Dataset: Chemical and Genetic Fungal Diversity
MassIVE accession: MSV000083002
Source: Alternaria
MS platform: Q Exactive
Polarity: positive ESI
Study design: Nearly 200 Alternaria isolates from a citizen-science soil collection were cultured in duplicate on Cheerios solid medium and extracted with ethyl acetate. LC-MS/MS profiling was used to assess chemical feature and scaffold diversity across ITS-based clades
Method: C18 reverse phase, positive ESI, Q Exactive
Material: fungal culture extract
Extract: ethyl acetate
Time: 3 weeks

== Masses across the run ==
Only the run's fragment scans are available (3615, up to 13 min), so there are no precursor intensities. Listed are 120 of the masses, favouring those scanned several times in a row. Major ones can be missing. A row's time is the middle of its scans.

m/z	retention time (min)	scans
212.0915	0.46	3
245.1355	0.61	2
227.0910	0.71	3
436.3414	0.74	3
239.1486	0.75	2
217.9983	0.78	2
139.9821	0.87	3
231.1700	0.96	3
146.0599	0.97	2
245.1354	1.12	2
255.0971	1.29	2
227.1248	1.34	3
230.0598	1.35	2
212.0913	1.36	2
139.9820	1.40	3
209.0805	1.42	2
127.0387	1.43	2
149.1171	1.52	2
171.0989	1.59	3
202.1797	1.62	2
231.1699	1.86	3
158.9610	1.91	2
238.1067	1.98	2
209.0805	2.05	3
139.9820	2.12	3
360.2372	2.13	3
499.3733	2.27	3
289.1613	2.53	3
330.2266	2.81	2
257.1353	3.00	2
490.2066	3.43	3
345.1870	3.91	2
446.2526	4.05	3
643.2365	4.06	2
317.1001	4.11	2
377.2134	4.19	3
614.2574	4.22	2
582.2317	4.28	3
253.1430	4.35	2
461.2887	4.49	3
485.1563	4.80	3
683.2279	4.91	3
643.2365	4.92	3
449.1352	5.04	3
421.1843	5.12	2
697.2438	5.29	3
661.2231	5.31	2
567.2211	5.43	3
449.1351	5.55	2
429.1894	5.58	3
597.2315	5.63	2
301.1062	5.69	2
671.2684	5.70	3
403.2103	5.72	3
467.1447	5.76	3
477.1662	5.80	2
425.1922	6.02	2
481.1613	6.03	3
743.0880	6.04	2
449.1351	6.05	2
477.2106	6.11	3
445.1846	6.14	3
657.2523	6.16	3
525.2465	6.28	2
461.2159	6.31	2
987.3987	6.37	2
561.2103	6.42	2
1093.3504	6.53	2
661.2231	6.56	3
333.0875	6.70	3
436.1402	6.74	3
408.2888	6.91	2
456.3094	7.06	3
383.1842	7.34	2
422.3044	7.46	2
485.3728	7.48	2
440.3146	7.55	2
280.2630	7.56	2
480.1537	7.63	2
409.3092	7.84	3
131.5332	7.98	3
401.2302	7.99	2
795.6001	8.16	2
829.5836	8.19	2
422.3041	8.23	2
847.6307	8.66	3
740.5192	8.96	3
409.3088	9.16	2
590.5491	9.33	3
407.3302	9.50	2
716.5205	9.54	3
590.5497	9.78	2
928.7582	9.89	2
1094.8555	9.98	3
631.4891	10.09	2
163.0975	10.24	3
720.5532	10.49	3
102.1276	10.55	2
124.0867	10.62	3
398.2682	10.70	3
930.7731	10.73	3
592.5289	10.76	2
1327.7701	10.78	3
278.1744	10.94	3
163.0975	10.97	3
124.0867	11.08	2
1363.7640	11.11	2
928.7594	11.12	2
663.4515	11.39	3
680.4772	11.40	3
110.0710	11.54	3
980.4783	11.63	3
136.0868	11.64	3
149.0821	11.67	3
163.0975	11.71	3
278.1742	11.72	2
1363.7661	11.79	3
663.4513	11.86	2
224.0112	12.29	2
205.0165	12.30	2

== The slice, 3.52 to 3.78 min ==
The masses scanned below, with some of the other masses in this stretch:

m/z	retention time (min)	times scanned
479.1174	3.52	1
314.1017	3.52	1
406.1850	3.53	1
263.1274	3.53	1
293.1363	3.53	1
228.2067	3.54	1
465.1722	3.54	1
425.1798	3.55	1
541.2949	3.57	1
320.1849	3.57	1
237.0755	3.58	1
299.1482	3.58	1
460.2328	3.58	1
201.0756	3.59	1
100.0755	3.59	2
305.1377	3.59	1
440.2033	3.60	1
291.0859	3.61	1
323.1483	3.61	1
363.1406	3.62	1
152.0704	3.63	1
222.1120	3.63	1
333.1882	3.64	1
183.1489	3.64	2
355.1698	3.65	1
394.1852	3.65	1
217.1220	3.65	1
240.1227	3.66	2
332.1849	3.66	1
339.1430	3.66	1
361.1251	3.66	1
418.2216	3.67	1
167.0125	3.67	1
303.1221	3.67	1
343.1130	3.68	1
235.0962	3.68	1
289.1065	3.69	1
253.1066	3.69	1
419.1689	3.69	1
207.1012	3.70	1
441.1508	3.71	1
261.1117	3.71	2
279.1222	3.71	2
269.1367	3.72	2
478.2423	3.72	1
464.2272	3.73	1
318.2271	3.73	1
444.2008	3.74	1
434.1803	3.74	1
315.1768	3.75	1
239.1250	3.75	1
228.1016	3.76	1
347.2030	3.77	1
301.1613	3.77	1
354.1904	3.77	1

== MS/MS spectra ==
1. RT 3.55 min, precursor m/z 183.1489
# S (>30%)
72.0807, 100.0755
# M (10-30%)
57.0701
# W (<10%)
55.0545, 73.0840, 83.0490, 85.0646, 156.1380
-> Ion formula C10H19N2O+; adduct and structure open.
Annotated peaks:
156.1380: C9H18NO+ loss of HCN
100.0755: C5H10NO+ loss of C5H9N
83.0490: C5H7O+
72.0807: C4H10N+
57.0701: C4H9+

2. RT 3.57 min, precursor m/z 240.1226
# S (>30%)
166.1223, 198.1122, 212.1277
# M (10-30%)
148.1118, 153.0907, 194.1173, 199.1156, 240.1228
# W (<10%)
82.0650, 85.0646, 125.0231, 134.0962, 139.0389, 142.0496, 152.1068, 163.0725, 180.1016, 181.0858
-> Ion formula C12H18NO4+; adduct and structure open.
Annotated peaks:
240.1228: precursor
212.1277: C11H18NO3+ loss of CO
198.1122: C10H16NO3+ loss of C2H2O
194.1173: C11H16NO2+ loss of CH2O2
181.0858: C10H13O3+ loss of C2H5NO
180.1016: C10H14NO2+ loss of C2H4O2
166.1223: C10H16NO+ loss of C2H2O3
153.0907: C9H13O2+ loss of C3H5NO2
148.1118: C10H14N+ loss of C2H4O4
142.0496: C6H8NO3+ loss of C6H10O
134.0962: C9H12N+
125.0231: C6H5O3+
85.0646: C5H9O+
82.0650: C5H8N+

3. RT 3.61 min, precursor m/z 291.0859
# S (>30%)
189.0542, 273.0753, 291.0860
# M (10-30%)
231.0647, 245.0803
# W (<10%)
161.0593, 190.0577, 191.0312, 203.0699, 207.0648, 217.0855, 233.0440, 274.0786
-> Likely formula C15H14O6 ([M+H]+, ion C15H15O6+).
Annotated peaks:
291.0860: precursor
273.0753: C15H13O5+ loss of H2O
245.0803: C14H13O4+ loss of CH2O2
233.0440: C12H9O5+ loss of C3H6O
231.0647: C13H11O4+ loss of C2H4O2
217.0855: C13H13O3+ loss of C2H2O3
207.0648: C11H11O4+ loss of C4H4O2
203.0699: C12H11O3+ loss of C3H4O3
189.0542: C11H9O3+
161.0593: C10H9O2+

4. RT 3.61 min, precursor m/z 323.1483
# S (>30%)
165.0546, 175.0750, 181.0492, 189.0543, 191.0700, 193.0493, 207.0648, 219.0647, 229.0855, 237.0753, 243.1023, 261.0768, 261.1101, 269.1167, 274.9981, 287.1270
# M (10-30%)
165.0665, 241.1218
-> Likely formula C17H22O6 ([M+H]+, ion C17H23O6+).
Candidates for C17H22O6 [M+H]+, with the chance of each:
5'-hydroxy-asperentin-8-O-methylether, COc1cc(O)cc2c1C(=O)OC(CC1CCC(O)C(C)O1)C2: 0.21
not listed: 0.79
Annotated peaks:
287.1270: C17H19O4+ loss of 2 H2O
269.1167: C17H17O3+ loss of 3 H2O
241.1218: C16H17O2+
237.0753: C12H13O5+ loss of C5H10O
229.0855: C14H13O3+
219.0647: C12H11O4+
207.0648: C11H11O4+
193.0493: C10H9O4+
191.0700: C11H11O3+
189.0543: C11H9O3+
181.0492: C9H9O4+
175.0750: C11H11O2+
165.0546: C9H9O3+

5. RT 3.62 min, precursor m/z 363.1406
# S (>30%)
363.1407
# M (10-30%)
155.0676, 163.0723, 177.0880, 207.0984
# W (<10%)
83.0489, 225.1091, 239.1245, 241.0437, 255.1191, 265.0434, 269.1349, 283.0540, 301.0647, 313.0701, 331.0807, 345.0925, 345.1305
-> Likely formula C17H24O7 ([M+Na]+, ion C17H24NaO7+).
Annotated peaks:
363.1407: precursor
345.1305: C17H22NaO6+ loss of H2O
255.1191: C11H20NaO5+
239.1245: C11H20NaO4+
225.1091: C10H18NaO4+
207.0984: C10H16NaO3+
177.0880: C9H14NaO2+
163.0723: C8H12NaO2+
155.0676: C6H12NaO3+
83.0489: C5H7O+

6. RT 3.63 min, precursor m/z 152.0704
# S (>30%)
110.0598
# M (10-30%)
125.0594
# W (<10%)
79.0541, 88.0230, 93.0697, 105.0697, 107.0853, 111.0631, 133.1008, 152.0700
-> Ion formula C8H10NO2+; adduct and structure open.
Annotated peaks:
152.0700: precursor
125.0594: C7H9O2+ loss of HCN
110.0598: C6H8NO+ loss of C2H2O

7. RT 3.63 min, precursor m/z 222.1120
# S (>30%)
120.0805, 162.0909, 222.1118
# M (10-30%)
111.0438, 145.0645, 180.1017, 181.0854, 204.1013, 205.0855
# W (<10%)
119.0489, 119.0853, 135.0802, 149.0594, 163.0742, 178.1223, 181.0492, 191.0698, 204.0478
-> Ion formula C12H16NO3+; adduct and structure open.
Annotated peaks:
222.1118: precursor
205.0855: C12H13O3+ loss of NH3
204.1013: C12H14NO2+ loss of H2O
191.0698: C11H11O3+ loss of CH5N
181.0854: C10H13O3+ loss of C2H3N
180.1017: C10H14NO2+ loss of C2H2O
178.1223: C11H16NO+ loss of CO2
163.0742: C10H11O2+ loss of C2H5NO
162.0909: C10H12NO+ loss of C2H4O2
149.0594: C9H9O2+ loss of C3H7NO
145.0645: C10H9O+ loss of C2H7NO2
135.0802: C9H11O+ loss of C3H5NO2
120.0805: C8H10N+
119.0853: C9H11+
119.0489: C8H7O+
111.0438: C6H7O2+

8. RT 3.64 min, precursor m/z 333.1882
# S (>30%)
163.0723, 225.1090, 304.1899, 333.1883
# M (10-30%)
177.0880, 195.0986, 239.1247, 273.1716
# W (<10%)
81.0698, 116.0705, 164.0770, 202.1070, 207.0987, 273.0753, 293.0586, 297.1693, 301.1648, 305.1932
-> Tentative composition C19H26NO4+. The selected precursor is its M+1 isotope peak.

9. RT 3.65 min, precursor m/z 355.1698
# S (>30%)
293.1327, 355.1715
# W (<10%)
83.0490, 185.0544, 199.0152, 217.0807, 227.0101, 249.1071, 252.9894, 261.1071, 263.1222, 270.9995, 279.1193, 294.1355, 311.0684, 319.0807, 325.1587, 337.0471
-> Tentative composition C12H24N6NaO5+.
Candidates for C12H24N6O5 [M+Na]+, with the chance of each:
COCN(COC)c1nc(NCO)nc(N(COC)COC)n1: 0.20
COCNc1nc(N(CO)COC)nc(N(COC)COC)n1: 0.15
not listed: 0.65
Annotated peaks:
355.1715: precursor
325.1587: C11H22N6NaO4+ loss of CH2O
293.1327: C10H18N6NaO3+ loss of C2H6O2
263.1222: C9H16N6NaO2+ loss of C3H8O3
249.1071: C8H14N6NaO2+
217.0807: C8H13N2O5+

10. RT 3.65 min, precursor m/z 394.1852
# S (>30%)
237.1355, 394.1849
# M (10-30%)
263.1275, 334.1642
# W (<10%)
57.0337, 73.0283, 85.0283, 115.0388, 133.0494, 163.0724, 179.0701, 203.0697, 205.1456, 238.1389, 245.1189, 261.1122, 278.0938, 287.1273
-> Tentative composition C20H28NO7+.
Annotated peaks:
394.1849: precursor
334.1642: C18H24NO5+ loss of C2H4O2
287.1273: C17H19O4+
263.1275: C15H19O4+
261.1122: C15H17O4+
237.1355: C13H19NO3+•
205.1456: C13H19NO+•
203.0697: C12H11O3+
179.0701: C10H11O3+
133.0494: C5H9O4+
115.0388: C5H7O3+
85.0283: C4H5O2+
73.0283: C3H5O2+
57.0337: C3H5O+

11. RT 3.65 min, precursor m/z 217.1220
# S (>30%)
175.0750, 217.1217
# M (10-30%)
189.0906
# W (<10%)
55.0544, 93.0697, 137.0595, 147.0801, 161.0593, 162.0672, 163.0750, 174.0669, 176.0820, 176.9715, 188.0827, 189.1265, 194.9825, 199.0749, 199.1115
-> Ion formula C14H17O2+; adduct and structure open.
Annotated peaks:
217.1217: precursor
199.1115: C14H15O+ loss of H2O
189.1265: C13H17O+ loss of CO
189.0906: C12H13O2+ loss of C2H4
176.0820: C11H12O2+•
175.0750: C11H11O2+ loss of C3H6
163.0750: C10H11O2+ loss of C4H6
161.0593: C10H9O2+ loss of C4H8
147.0801: C10H11O+ loss of C4H6O
137.0595: C8H9O2+ loss of C6H8
93.0697: C7H9+
55.0544: C4H7+

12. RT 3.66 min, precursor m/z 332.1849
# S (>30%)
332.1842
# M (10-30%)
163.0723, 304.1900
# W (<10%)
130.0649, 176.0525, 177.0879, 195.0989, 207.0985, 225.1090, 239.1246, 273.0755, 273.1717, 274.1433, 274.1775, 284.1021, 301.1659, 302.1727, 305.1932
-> Tentative composition C19H26NO4+.

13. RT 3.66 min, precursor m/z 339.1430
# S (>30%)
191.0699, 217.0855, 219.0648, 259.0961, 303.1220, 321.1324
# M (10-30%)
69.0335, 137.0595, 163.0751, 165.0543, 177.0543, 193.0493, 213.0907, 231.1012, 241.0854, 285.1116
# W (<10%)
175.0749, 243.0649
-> Likely formula C17H22O7 ([M+H]+, ion C17H23O7+).
Annotated peaks:
321.1324: C17H21O6+ loss of H2O
303.1220: C17H19O5+ loss of 2 H2O
285.1116: C17H17O4+ loss of 3 H2O
259.0961: C15H15O4+
243.0649: C14H11O4+
241.0854: C15H13O3+
231.1012: C14H15O3+
219.0648: C12H11O4+
217.0855: C13H13O3+
213.0907: C14H13O2+
193.0493: C10H9O4+
191.0699: C11H11O3+
177.0543: C10H9O3+
175.0749: C11H11O2+
165.0543: C9H9O3+
163.0751: C10H11O2+
137.0595: C8H9O2+
69.0335: C4H5O+

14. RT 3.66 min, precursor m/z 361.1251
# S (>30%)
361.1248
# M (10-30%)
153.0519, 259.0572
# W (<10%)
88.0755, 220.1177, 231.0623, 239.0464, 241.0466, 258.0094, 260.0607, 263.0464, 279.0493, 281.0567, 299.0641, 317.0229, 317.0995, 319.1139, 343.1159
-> Comes out with scan 13, and together they fit one molecule, C17H22O7, as [M+H]+ there and [M+Na]+ here. So this ion is probably C17H22NaO7+.
Annotated peaks:
361.1248: precursor
343.1159: C17H20NaO6+ loss of H2O
317.0995: C15H18NaO6+ loss of C2H4O
259.0572: C12H12NaO5+
231.0623: C11H12NaO4+
153.0519: C6H10NaO3+

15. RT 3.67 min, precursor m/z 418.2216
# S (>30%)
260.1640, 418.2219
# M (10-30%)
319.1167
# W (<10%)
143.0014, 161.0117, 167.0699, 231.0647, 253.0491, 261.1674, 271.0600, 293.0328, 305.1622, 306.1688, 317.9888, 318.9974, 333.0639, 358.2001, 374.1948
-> Tentative composition C23H32NO6+.
Annotated peaks:
418.2219: precursor
374.1948: C21H28NO5+ loss of C2H4O
358.2001: C21H28NO4+ loss of C2H4O2
319.1167: C17H19O6+ loss of C6H13N
306.1688: C17H24NO4+
260.1640: C16H22NO2+
231.0647: C13H11O4+
167.0699: C9H11O3+

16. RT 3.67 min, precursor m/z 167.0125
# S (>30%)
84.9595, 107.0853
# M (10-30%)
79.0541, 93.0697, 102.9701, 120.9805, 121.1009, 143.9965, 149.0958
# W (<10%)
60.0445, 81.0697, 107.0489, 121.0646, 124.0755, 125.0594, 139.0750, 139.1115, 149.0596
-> Likely inorganic or metal-containing ion. This scan alone may not settle the call.

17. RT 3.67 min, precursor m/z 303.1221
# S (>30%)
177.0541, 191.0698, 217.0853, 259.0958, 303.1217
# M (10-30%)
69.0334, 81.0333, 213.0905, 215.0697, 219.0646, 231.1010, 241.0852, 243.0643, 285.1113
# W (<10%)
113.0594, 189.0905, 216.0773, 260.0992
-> Appears at about the same time as scan 13, and the two masses fit one molecule, C17H22O7, as [M+H]+ there and [M+H-2H2O]+ here. The ion is then C17H19O5+.
Annotated peaks:
303.1217: precursor
285.1113: C17H17O4+ loss of H2O
259.0958: C15H15O4+ loss of C2H4O
243.0643: C14H11O4+ loss of C3H8O
241.0852: C15H13O3+ loss of C2H6O2
231.1010: C14H15O3+ loss of C3H4O2
219.0646: C12H11O4+ loss of C5H8O
217.0853: C13H13O3+ loss of C4H6O2
215.0697: C13H11O3+ loss of C4H8O2
213.0905: C14H13O2+ loss of C3H6O3
191.0698: C11H11O3+
189.0905: C12H13O2+
177.0541: C10H9O3+
113.0594: C6H9O2+
81.0333: C5H5O+
69.0334: C4H5O+

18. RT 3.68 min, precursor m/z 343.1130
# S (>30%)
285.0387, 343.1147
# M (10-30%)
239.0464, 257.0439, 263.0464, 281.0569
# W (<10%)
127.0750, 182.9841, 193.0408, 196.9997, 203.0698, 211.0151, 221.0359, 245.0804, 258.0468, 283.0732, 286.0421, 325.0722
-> Tentative composition C17H20NaO6+. Another ion of the same compound would help confirm this.

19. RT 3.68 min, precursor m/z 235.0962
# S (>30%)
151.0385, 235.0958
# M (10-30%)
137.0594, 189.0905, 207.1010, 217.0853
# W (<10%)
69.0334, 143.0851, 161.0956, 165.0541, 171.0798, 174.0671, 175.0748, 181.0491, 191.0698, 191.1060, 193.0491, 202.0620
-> Ion formula C13H15O4+; adduct and structure open.
Annotated peaks:
235.0958: precursor
217.0853: C13H13O3+ loss of H2O
207.1010: C12H15O3+ loss of CO
193.0491: C10H9O4+ loss of C3H6
191.1060: C12H15O2+ loss of CO2
191.0698: C11H11O3+ loss of C2H4O
189.0905: C12H13O2+ loss of CH2O2
181.0491: C9H9O4+ loss of C4H6
175.0748: C11H11O2+ loss of C2H4O2
174.0671: C11H10O2+•
171.0798: C12H11O+ loss of CH2O2 + H2O
165.0541: C9H9O3+ loss of C4H6O
161.0956: C11H13O+ loss of C2H2O3
151.0385: C8H7O3+ loss of C5H8O
143.0851: C11H11+ loss of C2H4O4
137.0594: C8H9O2+ loss of C5H6O2
69.0334: C4H5O+

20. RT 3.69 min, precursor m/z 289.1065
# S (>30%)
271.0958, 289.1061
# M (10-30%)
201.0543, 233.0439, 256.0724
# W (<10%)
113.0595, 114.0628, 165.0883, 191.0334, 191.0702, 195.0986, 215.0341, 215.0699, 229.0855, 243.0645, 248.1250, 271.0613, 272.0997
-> Likely formula C16H16O5 ([M+H]+, ion C16H17O5+).
Annotated peaks:
289.1061: precursor
271.0958: C16H15O4+ loss of H2O
256.0724: C15H12O4+•
233.0439: C12H9O5+ loss of C4H8
229.0855: C14H13O3+ loss of C2H4O2
215.0699: C13H11O3+ loss of C3H6O2
201.0543: C12H9O3+ loss of C4H8O2
191.0334: C10H7O4+ loss of C6H10O
113.0595: C6H9O2+

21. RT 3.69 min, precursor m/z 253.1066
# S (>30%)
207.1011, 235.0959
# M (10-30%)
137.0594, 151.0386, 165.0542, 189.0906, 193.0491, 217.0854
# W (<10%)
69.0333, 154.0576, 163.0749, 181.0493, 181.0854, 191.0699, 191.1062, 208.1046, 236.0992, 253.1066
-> Level 3: related to the [M+H]+ ion of Asperochrin F, CC1OC(=O)c2c(ccc(O)c2O)C1O, with +C3H6 (+42.0470 Da). That gives C13H16O5 ([M+H]+). The link is tentative.
Annotated peaks:
253.1066: precursor
235.0959: C13H15O4+ loss of H2O
217.0854: C13H13O3+ loss of 2 H2O
207.1011: C12H15O3+ loss of CH2O2
193.0491: C10H9O4+ loss of C3H8O
189.0906: C12H13O2+ loss of CH2O2 + H2O
165.0542: C9H9O3+ loss of C4H8O2
151.0386: C8H7O3+
137.0594: C8H9O2+

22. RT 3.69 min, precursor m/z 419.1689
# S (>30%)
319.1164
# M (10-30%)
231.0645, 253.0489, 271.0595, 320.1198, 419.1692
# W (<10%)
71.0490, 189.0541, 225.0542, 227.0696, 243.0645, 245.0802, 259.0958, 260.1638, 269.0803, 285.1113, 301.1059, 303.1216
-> Likely formula C22H26O8 ([M+H]+, ion C22H27O8+).
Annotated peaks:
419.1692: precursor
319.1164: C17H19O6+
303.1216: C17H19O5+
285.1113: C17H17O4+
271.0595: C15H11O5+
259.0958: C15H15O4+
245.0802: C14H13O4+
231.0645: C13H11O4+
227.0696: C14H11O3+

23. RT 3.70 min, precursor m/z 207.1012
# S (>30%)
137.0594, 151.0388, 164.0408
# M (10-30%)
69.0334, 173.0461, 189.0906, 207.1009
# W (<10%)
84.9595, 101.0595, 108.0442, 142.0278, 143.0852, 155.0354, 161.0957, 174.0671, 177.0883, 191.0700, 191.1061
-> Likely formula C12H14O3 ([M+H]+, ion C12H15O3+).
Annotated peaks:
207.1009: precursor
191.0700: C11H11O3+ loss of CH4
189.0906: C12H13O2+ loss of H2O
161.0957: C11H13O+ loss of CH2O2
151.0388: C8H7O3+ loss of C4H8
143.0852: C11H11+ loss of CH2O2 + H2O
137.0594: C8H9O2+ loss of C4H6O
101.0595: C5H9O2+
69.0334: C4H5O+

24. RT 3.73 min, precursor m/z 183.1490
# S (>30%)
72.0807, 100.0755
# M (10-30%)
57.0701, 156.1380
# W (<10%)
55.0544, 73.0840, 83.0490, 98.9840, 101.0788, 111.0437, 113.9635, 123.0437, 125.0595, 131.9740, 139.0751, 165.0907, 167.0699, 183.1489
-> Ion formula C10H19N2O+; adduct and structure open.
Annotated peaks:
183.1489: precursor
156.1380: C9H18NO+ loss of HCN
100.0755: C5H10NO+ loss of C5H9N
83.0490: C5H7O+
72.0807: C4H10N+
57.0701: C4H9+

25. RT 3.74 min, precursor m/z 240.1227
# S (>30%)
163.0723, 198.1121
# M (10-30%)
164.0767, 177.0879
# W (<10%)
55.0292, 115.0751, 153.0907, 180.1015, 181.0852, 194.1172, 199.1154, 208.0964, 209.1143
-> Likely formula C12H17NO4 ([M+H]+, ion C12H18NO4+). Some main peaks are unassigned, so the spectrum may be mixed.

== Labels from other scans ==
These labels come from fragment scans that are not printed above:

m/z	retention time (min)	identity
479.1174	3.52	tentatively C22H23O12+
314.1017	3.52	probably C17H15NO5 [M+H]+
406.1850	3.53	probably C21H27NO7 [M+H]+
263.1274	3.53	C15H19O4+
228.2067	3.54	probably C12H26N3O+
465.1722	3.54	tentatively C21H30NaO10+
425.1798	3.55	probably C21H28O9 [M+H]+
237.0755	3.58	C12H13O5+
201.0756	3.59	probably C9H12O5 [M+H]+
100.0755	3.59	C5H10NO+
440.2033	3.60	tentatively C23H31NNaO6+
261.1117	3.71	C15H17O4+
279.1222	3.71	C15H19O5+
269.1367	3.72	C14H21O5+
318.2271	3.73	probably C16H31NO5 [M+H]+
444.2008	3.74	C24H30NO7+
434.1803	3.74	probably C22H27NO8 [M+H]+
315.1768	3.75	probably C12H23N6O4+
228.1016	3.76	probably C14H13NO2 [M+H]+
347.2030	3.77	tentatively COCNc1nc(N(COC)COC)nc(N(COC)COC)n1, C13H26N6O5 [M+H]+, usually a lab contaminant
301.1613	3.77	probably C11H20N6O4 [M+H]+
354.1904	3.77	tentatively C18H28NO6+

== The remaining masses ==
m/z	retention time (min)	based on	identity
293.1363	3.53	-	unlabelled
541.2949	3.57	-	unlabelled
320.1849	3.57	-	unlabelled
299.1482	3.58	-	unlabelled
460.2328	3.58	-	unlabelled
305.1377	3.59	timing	probably [M+H-H2O]+ of the molecule that gives 323.1483 (C17H22O6)
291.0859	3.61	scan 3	probably C15H14O6 [M+H]+
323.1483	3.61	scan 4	probably C17H22O6 [M+H]+
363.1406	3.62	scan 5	probably C17H24O7 [M+Na]+
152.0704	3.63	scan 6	C8H10NO2+
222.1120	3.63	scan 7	C12H16NO3+
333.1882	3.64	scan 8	perhaps an isotope peak of C19H26NO4+
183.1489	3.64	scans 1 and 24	C10H19N2O+
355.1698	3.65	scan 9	tentatively C12H24N6NaO5+
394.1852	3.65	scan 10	tentatively C20H28NO7+
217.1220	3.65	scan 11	C14H17O2+
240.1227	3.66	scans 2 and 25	probably C12H17NO4 [M+H]+ (the spectrum may be mixed)
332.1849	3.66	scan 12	tentatively C19H26NO4+
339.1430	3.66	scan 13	probably C17H22O7 [M+H]+
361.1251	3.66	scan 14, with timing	probably [M+Na]+ of the molecule that gives 339.1430 (C17H22O7)
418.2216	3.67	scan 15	tentatively C23H32NO6+
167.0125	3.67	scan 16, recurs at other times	probably an inorganic or metal-containing ion (perhaps background, or a peak's tail)
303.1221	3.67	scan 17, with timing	probably [M+H-2H2O]+ of the molecule that gives 339.1430 (C17H22O7)
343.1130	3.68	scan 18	tentatively C17H20NaO6+
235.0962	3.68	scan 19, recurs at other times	C13H15O4+ (perhaps background, or a peak's tail)
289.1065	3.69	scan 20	probably C16H16O5 [M+H]+
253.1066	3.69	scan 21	probably C13H16O5 [M+H]+
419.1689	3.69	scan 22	probably C22H26O8 [M+H]+
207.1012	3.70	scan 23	probably C12H14O3 [M+H]+
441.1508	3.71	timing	probably [M+Na]+ of the molecule that gives 419.1689 (C22H26O8)
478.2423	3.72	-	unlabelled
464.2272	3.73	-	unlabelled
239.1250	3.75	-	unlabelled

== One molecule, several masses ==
- At 3.61 min, 2 masses probably come from one molecule, C17H22O6: 323.1483 [M+H]+ and 305.1377 [M+H-H2O]+.
- At 3.66 min, 3 masses probably come from one molecule, C17H22O7: 339.1430 [M+H]+, 361.1251 [M+Na]+ and 303.1221 [M+H-2H2O]+.
- At 3.69 min, 2 masses probably come from one molecule, C22H26O8: 419.1689 [M+H]+ and 441.1508 [M+Na]+.